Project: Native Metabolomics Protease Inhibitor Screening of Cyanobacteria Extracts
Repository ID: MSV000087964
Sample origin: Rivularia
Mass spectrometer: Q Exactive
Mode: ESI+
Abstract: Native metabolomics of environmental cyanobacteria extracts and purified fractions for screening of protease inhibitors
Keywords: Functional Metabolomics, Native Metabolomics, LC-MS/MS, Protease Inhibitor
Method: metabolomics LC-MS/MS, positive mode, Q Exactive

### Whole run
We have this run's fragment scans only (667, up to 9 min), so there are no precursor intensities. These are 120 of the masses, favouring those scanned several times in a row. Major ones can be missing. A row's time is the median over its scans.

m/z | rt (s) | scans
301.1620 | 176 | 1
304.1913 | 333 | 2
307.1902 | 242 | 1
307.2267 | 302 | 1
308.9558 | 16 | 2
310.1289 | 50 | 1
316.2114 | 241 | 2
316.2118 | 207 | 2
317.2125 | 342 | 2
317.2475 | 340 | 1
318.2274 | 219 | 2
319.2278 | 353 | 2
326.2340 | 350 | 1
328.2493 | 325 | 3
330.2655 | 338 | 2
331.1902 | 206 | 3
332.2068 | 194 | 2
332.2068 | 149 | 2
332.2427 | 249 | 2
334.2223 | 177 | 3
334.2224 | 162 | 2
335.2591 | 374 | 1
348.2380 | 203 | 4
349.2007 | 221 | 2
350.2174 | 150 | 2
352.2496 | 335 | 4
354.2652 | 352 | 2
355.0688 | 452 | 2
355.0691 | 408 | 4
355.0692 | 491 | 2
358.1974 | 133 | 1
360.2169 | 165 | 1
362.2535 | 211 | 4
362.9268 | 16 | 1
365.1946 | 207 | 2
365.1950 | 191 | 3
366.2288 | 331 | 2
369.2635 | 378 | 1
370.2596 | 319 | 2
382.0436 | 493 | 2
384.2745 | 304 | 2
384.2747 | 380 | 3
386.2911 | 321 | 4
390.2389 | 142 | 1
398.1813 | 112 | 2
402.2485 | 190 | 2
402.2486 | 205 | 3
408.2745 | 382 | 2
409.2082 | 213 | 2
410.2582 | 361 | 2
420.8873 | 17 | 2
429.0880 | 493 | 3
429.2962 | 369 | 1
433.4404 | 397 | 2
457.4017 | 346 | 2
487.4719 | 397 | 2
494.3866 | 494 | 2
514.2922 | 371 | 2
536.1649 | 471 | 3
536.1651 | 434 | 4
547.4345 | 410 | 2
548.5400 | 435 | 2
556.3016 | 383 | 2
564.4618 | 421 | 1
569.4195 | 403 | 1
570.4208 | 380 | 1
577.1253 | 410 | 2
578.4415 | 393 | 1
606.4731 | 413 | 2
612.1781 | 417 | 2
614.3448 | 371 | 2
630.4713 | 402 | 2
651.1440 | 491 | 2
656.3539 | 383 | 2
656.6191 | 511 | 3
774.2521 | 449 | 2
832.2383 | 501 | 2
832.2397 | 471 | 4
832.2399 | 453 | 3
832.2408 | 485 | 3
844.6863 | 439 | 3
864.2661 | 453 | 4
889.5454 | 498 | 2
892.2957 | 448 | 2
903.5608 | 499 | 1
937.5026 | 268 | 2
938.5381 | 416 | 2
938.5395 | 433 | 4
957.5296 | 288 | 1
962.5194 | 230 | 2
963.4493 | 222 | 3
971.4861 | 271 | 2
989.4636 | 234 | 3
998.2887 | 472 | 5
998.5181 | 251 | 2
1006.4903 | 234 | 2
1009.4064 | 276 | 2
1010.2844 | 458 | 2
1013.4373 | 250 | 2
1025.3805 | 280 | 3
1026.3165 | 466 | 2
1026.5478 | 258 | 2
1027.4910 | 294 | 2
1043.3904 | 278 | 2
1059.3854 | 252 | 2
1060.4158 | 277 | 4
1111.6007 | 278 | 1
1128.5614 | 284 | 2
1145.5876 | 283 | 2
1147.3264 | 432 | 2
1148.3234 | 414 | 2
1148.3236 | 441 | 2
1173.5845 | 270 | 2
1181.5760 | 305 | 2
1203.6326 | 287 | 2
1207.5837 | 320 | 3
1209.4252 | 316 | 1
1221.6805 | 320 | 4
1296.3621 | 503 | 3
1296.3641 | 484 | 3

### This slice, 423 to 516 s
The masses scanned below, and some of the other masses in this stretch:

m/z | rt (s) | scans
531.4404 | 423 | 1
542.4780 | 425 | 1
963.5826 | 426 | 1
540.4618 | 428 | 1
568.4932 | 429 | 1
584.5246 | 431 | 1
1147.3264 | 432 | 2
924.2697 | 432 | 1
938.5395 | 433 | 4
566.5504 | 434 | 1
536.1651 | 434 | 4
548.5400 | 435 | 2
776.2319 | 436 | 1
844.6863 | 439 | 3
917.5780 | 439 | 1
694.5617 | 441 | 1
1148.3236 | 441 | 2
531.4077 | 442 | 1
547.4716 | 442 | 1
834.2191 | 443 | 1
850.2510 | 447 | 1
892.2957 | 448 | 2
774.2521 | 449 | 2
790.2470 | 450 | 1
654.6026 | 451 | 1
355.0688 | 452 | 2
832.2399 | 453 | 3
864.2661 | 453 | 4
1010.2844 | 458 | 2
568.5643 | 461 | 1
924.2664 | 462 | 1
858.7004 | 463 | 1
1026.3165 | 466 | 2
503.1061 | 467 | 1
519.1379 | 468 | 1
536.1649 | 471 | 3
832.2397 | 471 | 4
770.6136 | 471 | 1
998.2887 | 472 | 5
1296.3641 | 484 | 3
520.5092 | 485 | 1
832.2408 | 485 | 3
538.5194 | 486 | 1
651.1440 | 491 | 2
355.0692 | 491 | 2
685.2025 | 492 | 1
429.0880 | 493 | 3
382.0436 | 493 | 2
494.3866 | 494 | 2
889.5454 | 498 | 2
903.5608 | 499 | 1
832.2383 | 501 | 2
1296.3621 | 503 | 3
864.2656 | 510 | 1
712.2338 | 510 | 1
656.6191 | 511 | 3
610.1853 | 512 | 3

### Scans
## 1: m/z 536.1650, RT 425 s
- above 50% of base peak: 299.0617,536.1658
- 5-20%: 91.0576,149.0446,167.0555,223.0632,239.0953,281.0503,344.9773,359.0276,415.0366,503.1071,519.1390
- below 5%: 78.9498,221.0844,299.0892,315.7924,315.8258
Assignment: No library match. No confident formula. Losses from the precursor: NH3 to 519.1390. Low-mass fragments fit 149.0446 C5H9O5+.

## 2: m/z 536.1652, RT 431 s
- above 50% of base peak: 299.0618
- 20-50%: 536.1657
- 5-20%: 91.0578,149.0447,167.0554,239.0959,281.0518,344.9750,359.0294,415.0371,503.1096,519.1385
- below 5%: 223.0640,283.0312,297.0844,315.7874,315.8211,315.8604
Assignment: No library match. No confident formula. Losses from the precursor: NH3 to 519.1385. Low-mass fragments fit 149.0447 C5H9O5+.

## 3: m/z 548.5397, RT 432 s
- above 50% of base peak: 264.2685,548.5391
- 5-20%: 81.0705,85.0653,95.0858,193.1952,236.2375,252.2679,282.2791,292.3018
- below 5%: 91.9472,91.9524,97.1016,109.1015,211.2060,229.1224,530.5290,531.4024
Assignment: Ion formula C36H70NO2+; adduct and structure open. Likely class: Sphingolipids.
Peaks:
- 81.0705 = C6H9+
- 85.0653 = C5H9O+
- 95.0858 = C7H11+
- 193.1952 = C14H25+
- 236.2375 = C16H30N+
- 252.2679 = C17H34N+
- 264.2685 = C18H34N+
- 282.2791 = C18H36NO+
- 530.5290 = C36H68NO+ loss of H2O
- 548.5391 = C36H70NO2+ (precursor)

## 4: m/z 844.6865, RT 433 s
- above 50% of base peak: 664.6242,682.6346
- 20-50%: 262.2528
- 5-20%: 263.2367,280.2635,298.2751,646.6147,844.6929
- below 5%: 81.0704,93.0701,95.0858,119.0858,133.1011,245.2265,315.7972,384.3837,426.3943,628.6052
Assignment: Likely formula C48H93NO10 ([M+H]+, ion C48H94NO10+). Likely class: Sphingolipids.
Peaks:
- 81.0704 = C6H9+
- 95.0858 = C7H11+
- 245.2265 = C18H29+
- 262.2528 = C18H32N+
- 263.2367 = C18H31O+
- 280.2635 = C18H34NO+
- 298.2751 = C18H36NO2+
- 646.6147 = C42H80NO3+
- 664.6242 = C42H82NO4+
- 682.6346 = C42H84NO5+
- 844.6929 = C48H94NO10+ (precursor)

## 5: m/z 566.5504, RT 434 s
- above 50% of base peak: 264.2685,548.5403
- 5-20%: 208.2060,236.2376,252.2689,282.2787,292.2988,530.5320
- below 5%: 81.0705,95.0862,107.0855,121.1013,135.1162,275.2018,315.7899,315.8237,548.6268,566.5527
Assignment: ceramide; Cer 18:1;O2/18:0; C36H71NO3; [M+H]+.
Peaks:
- 208.2060 = C14H26N+
- 236.2376 = C16H30N+
- 252.2689 = C17H34N+
- 264.2685 = C18H34N+
- 282.2787 = C18H36NO+
- 292.2988 = C20H38N+
- 530.5320 = C36H68NO+ loss of 2 H2O
- 548.5403 = C36H70NO2+ loss of H2O
- 566.5527 = C36H72NO3+ (precursor)

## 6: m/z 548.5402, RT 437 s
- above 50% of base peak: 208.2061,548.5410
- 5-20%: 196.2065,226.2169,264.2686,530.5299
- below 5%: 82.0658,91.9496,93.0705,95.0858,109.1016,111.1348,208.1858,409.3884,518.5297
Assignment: Elutes with scan 5, and together they fit one molecule, C36H71NO3, as [M+H]+ there and [M+H-H2O]+ here. The ion is then C36H70NO2+.
Peaks:
- 196.2065 = C13H26N+
- 208.2061 = C14H26N+
- 226.2169 = C14H28NO+
- 264.2686 = C18H34N+
- 530.5299 = C36H68NO+ loss of H2O
- 548.5410 = C36H70NO2+ (precursor)

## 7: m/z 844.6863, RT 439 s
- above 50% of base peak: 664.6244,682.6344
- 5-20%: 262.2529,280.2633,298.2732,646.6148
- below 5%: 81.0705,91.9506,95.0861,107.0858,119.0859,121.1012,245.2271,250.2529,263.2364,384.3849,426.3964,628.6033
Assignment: Likely formula C48H93NO10 ([M+H]+, ion C48H94NO10+). Likely class: Sphingolipids.
Peaks:
- 245.2271 = C18H29+
- 262.2529 = C18H32N+
- 263.2364 = C18H31O+
- 280.2633 = C18H34NO+
- 298.2732 = C18H36NO2+
- 646.6148 = C42H80NO3+
- 664.6244 = C42H82NO4+
- 682.6344 = C42H84NO5+

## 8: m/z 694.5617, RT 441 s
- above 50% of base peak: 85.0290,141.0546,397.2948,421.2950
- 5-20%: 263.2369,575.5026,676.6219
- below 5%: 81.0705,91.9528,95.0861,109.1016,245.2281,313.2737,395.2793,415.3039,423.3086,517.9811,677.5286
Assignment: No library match. Ranked ion formulas (unconfirmed): C41H76NO7+, score 0.87. Top candidate: [M+H]+ of C41H75NO7. Under C41H76NO7+: assigned ions: 575.5026 C37H67O4+, 421.2950 C25H41O5+, 397.2948 C23H41O5+, 263.2369 C18H31O+, 141.0546 C7H9O3+, 95.0861 C7H11+, 85.0290 C4H5O2+.

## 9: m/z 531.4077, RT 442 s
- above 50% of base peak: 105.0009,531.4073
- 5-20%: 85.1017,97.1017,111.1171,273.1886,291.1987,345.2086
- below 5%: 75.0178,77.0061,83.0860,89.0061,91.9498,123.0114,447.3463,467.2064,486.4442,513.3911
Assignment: [M+H]+ of C30H58O5S; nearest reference CCCCCCCCCCCCOC(=O)CCSCCC(=O)OCCCCCCC(O)CCCCC, or a close isomer. Branching and double-bond position are not determined by this spectrum.
Peaks:
- 77.0061 = C2H5OS+
- 83.0860 = C6H11+
- 85.1017 = C6H13+
- 89.0061 = C3H5OS+
- 97.1017 = C7H13+
- 105.0009 = C3H5O2S+
- 111.1171 = C8H15+
- 123.0114 = C3H7O3S+
- 273.1886 = C15H29O2S+
- 291.1987 = C15H31O3S+
- 345.2086 = C18H33O4S+
- 531.4073 = C30H59O5S+ (precursor)

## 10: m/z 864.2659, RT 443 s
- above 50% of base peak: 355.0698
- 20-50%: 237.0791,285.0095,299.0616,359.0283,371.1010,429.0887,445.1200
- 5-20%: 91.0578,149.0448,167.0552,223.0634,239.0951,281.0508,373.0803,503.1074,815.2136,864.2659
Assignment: Reads as siloxane background ion.

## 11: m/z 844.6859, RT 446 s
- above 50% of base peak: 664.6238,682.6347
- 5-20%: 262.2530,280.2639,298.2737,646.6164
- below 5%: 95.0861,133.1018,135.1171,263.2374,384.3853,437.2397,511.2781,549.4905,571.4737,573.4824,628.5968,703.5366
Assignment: Likely formula C48H93NO10 ([M+H]+, ion C48H94NO10+). Likely class: Sphingolipids.
Peaks:
- 262.2530 = C18H32N+
- 280.2639 = C18H34NO+
- 298.2737 = C18H36NO2+
- 646.6164 = C42H80NO3+
- 664.6238 = C42H82NO4+
- 682.6347 = C42H84NO5+

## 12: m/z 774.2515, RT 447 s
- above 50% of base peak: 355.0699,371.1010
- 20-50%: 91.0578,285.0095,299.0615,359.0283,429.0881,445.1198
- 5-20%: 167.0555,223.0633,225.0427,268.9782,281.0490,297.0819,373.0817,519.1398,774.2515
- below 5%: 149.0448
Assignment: Reads as siloxane background ion.

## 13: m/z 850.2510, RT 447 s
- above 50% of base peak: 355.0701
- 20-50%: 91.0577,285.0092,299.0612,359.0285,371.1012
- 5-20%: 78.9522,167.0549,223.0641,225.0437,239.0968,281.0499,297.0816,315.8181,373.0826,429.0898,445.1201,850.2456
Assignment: Reads as siloxane background ion.

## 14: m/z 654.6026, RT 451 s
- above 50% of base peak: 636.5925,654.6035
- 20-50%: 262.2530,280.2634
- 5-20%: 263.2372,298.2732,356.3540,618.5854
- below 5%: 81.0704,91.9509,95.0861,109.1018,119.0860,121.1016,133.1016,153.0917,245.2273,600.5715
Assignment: Likely formula C40H79NO5 ([M+H]+, ion C40H80NO5+). Likely class: Sphingolipids.
Peaks:
- 81.0704 = C6H9+
- 95.0861 = C7H11+
- 119.0860 = C9H11+
- 121.1016 = C9H13+
- 133.1016 = C10H13+
- 153.0917 = C9H13O2+
- 245.2273 = C18H29+
- 262.2530 = C18H32N+
- 263.2372 = C18H31O+
- 280.2634 = C18H34NO+
- 298.2732 = C18H36NO2+
- 356.3540 = C22H46NO2+
- 600.5715 = C40H74NO2+ loss of 3 H2O
- 636.5925 = C40H78NO4+ loss of H2O
- 654.6035 = C40H80NO5+ (precursor)

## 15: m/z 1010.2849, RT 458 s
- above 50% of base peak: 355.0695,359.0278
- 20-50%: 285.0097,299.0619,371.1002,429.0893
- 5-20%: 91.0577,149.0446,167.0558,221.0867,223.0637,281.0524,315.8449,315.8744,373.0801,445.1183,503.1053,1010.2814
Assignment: Reads as siloxane background ion.

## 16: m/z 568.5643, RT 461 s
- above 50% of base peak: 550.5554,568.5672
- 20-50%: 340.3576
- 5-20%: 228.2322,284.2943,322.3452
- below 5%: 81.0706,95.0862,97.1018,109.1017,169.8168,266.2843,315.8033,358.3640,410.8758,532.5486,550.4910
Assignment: A weak lead: Cer 36:0;O2, C36H73NO3, [M+H]+.
Peaks:
- 95.0862 = C7H11+
- 228.2322 = C14H30NO+
- 266.2843 = C18H36N+
- 284.2943 = C18H38NO+
- 340.3576 = C22H46NO+
- 550.5554 = C36H72NO2+ loss of H2O
- 568.5672 = C36H74NO3+ (precursor)

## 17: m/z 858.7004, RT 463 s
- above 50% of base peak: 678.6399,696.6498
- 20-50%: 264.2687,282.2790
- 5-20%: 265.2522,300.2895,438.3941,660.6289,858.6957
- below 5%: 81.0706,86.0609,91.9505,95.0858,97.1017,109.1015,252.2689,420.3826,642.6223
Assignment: A weak lead: HexCer 43:1;O4, C49H95NO10, [M+H]+.
Peaks:
- 264.2687 = C18H34N+
- 265.2522 = C18H33O+
- 282.2790 = C18H36NO+
- 300.2895 = C18H38NO2+
- 438.3941 = C27H52NO3+
- 660.6289 = C43H82NO3+
- 678.6399 = C43H84NO4+
- 696.6498 = C43H86NO5+
- 858.6957 = C49H96NO10+ (precursor)

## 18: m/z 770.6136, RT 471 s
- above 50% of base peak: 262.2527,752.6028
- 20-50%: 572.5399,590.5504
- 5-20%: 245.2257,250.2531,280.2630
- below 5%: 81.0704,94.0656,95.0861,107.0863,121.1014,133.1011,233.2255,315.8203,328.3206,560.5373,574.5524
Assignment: Ion formula C44H84NO9+; adduct and structure open.
Peaks:
- 245.2257 = C18H29+
- 250.2531 = C17H32N+
- 262.2527 = C18H32N+
- 280.2630 = C18H34NO+
- 572.5399 = C38H70NO2+
- 590.5504 = C38H72NO3+
- 752.6028 = C44H82NO8+ loss of H2O

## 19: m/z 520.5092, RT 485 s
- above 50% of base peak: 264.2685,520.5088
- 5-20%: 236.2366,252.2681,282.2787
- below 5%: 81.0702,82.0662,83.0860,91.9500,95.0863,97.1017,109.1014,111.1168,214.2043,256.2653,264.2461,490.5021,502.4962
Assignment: Ion formula C34H66NO2+; adduct and structure open. Likely class: Sphingolipids.
Peaks:
- 236.2366 = C16H30N+
- 252.2681 = C17H34N+
- 264.2685 = C18H34N+
- 282.2787 = C18H36NO+
- 520.5088 = C34H66NO2+ (precursor)

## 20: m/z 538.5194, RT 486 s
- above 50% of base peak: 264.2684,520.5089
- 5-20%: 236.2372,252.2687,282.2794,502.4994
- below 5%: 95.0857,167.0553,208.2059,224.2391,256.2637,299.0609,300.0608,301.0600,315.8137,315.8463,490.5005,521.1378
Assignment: [M+H]+ of Cer 18:1;O2/16:0, C34H67NO3 (rule-based lipid annotation).
Peaks:
- 236.2372 = C16H30N+
- 252.2687 = C17H34N+
- 264.2684 = C18H34N+
- 282.2794 = C18H36NO+
- 502.4994 = C34H64NO+ loss of 2 H2O
- 520.5089 = C34H66NO2+ loss of H2O

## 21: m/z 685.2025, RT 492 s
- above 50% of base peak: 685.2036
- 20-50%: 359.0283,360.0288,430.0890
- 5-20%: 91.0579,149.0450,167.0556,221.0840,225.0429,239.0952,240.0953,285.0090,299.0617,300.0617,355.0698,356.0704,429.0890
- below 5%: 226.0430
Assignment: Reads as siloxane background ion.

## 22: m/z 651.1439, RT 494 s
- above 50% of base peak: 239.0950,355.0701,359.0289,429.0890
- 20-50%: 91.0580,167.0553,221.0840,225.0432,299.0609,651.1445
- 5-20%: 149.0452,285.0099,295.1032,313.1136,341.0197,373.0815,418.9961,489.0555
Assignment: Reads as siloxane background ion.

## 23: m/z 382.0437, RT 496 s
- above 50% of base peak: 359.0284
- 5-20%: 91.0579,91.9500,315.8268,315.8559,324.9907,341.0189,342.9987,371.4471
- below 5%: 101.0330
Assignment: Reads as siloxane background ion.

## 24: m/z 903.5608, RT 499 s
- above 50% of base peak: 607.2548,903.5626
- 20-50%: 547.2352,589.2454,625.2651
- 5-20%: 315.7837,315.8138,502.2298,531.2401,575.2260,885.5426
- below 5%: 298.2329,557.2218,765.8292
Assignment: Likely formula C55H74N4O7 ([M+H]+, ion C55H75N4O7+).
Peaks:
- 547.2352 = C33H31N4O4+
- 589.2454 = C35H33N4O5+
- 607.2548 = C35H35N4O6+
- 625.2651 = C35H37N4O7+
- 903.5626 = C55H75N4O7+ (precursor)
Chance of each structure for C55H74N4O7 [M+H]+:
- C=Cc1c(C)c2cc3nc(c4c5nc(cc6[nH]c(cc1[nH]2)c(C)c6CC)C(C)=C5C(=O)OC4(O)C(=O)OC)C(CCC(=O)OCC=C(C)CCCC(C)CCCC(C)CCCC(C)C)C3C: 0.23
- C=Cc1c(C)c2cc3nc(c4c5[nH]c(cc6nc(cc1[nH]2)C(CO)=C6CC)c(C)c5C(=O)C4(O)C(=O)OC)C(CCC(=O)OCC=C(C)CCCC(C)CCCC(C)CCCC(C)C)C3C (in silico): 0.09
- none of these: 0.68

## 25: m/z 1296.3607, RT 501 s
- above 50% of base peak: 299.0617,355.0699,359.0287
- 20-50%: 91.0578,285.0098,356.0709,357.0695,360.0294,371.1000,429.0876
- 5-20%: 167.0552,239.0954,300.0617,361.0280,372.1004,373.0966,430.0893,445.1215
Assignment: Reads as siloxane background ion.

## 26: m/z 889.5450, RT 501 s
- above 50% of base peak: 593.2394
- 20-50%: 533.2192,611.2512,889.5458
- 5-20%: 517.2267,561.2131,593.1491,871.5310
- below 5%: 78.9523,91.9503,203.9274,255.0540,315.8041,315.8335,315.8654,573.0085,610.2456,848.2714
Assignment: Likely formula C54H72N4O7 ([M+H]+, ion C54H73N4O7+).
Peaks:
- 533.2192 = C32H29N4O4+
- 561.2131 = C33H29N4O5+
- 593.2394 = C34H33N4O6+
- 611.2512 = C34H35N4O7+
- 889.5458 = C54H73N4O7+ (precursor)

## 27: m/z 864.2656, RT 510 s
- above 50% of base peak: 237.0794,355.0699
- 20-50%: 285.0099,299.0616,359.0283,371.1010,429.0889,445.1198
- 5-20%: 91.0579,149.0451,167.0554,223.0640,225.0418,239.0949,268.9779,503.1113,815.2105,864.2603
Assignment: Reads as siloxane background ion.

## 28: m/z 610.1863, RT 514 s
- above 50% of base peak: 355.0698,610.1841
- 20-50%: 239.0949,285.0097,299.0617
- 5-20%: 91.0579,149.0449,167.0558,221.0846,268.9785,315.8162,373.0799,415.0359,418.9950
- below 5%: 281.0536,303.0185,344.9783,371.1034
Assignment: Reads as siloxane background ion.

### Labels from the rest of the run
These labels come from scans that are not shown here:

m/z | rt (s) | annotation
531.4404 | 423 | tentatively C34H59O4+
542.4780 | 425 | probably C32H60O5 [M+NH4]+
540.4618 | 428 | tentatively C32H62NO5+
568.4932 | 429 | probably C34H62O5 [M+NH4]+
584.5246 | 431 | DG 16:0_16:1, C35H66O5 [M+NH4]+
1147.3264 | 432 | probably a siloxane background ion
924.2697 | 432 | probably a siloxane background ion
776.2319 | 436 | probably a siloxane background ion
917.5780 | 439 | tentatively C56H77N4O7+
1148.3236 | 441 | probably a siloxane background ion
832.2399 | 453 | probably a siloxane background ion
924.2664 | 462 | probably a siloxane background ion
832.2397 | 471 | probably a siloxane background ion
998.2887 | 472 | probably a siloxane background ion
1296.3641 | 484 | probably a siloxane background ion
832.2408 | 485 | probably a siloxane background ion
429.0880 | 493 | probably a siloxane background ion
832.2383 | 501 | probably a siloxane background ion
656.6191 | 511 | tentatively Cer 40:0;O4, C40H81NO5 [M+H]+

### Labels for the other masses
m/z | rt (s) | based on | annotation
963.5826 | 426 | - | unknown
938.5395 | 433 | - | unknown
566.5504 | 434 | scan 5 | Cer 18:1;O2/18:0, C36H71NO3 [M+H]+
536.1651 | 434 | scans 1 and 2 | unknown
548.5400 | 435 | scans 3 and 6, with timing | probably [M+H-H2O]+ of the molecule that gives 566.5504 (Cer 18:1;O2/18:0)
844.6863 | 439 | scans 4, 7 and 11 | probably C48H93NO10 [M+H]+
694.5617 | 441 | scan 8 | unknown
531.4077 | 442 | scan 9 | tentatively CCCCCCCCCCCCOC(=O)CCSCCC(=O)OCCCCCCC(O)CCCCC or an isomer, C30H58O5S [M+H]+, usually a lab contaminant
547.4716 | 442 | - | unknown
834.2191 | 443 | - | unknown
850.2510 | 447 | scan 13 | probably a siloxane background ion
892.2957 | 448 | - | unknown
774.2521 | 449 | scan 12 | probably a siloxane background ion
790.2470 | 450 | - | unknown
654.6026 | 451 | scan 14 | probably C40H79NO5 [M+H]+
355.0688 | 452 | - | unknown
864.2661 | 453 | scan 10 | probably a siloxane background ion
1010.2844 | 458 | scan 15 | probably a siloxane background ion
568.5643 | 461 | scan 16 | tentatively Cer 36:0;O2, C36H73NO3 [M+H]+
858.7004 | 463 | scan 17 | tentatively HexCer 43:1;O4, C49H95NO10 [M+H]+
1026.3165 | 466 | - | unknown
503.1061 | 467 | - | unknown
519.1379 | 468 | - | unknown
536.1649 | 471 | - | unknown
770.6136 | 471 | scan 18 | C44H84NO9+
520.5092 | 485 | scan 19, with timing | probably [M+H-H2O]+ of the molecule that gives 538.5194 (Cer 18:1;O2/16:0)
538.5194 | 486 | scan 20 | Cer 18:1;O2/16:0, C34H67NO3 [M+H]+
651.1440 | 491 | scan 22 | probably a siloxane background ion
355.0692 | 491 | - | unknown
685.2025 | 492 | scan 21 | probably a siloxane background ion
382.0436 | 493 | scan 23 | probably a siloxane background ion
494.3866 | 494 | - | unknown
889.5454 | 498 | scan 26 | probably C54H72N4O7 [M+H]+
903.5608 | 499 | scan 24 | probably C55H74N4O7 [M+H]+
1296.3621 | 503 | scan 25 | probably a siloxane background ion
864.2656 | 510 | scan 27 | probably a siloxane background ion
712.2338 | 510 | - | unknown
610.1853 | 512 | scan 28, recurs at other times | probably a siloxane background ion (perhaps background, or a peak's tail)

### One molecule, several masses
- At 434 s, 2 masses probably come from one molecule, Cer 18:1;O2/18:0 (C36H71NO3): 566.5504 [M+H]+ and 548.5400 [M+H-H2O]+.
- At 486 s, 2 masses probably come from one molecule, Cer 18:1;O2/16:0 (C34H67NO3): 538.5194 [M+H]+ and 520.5092 [M+H-H2O]+.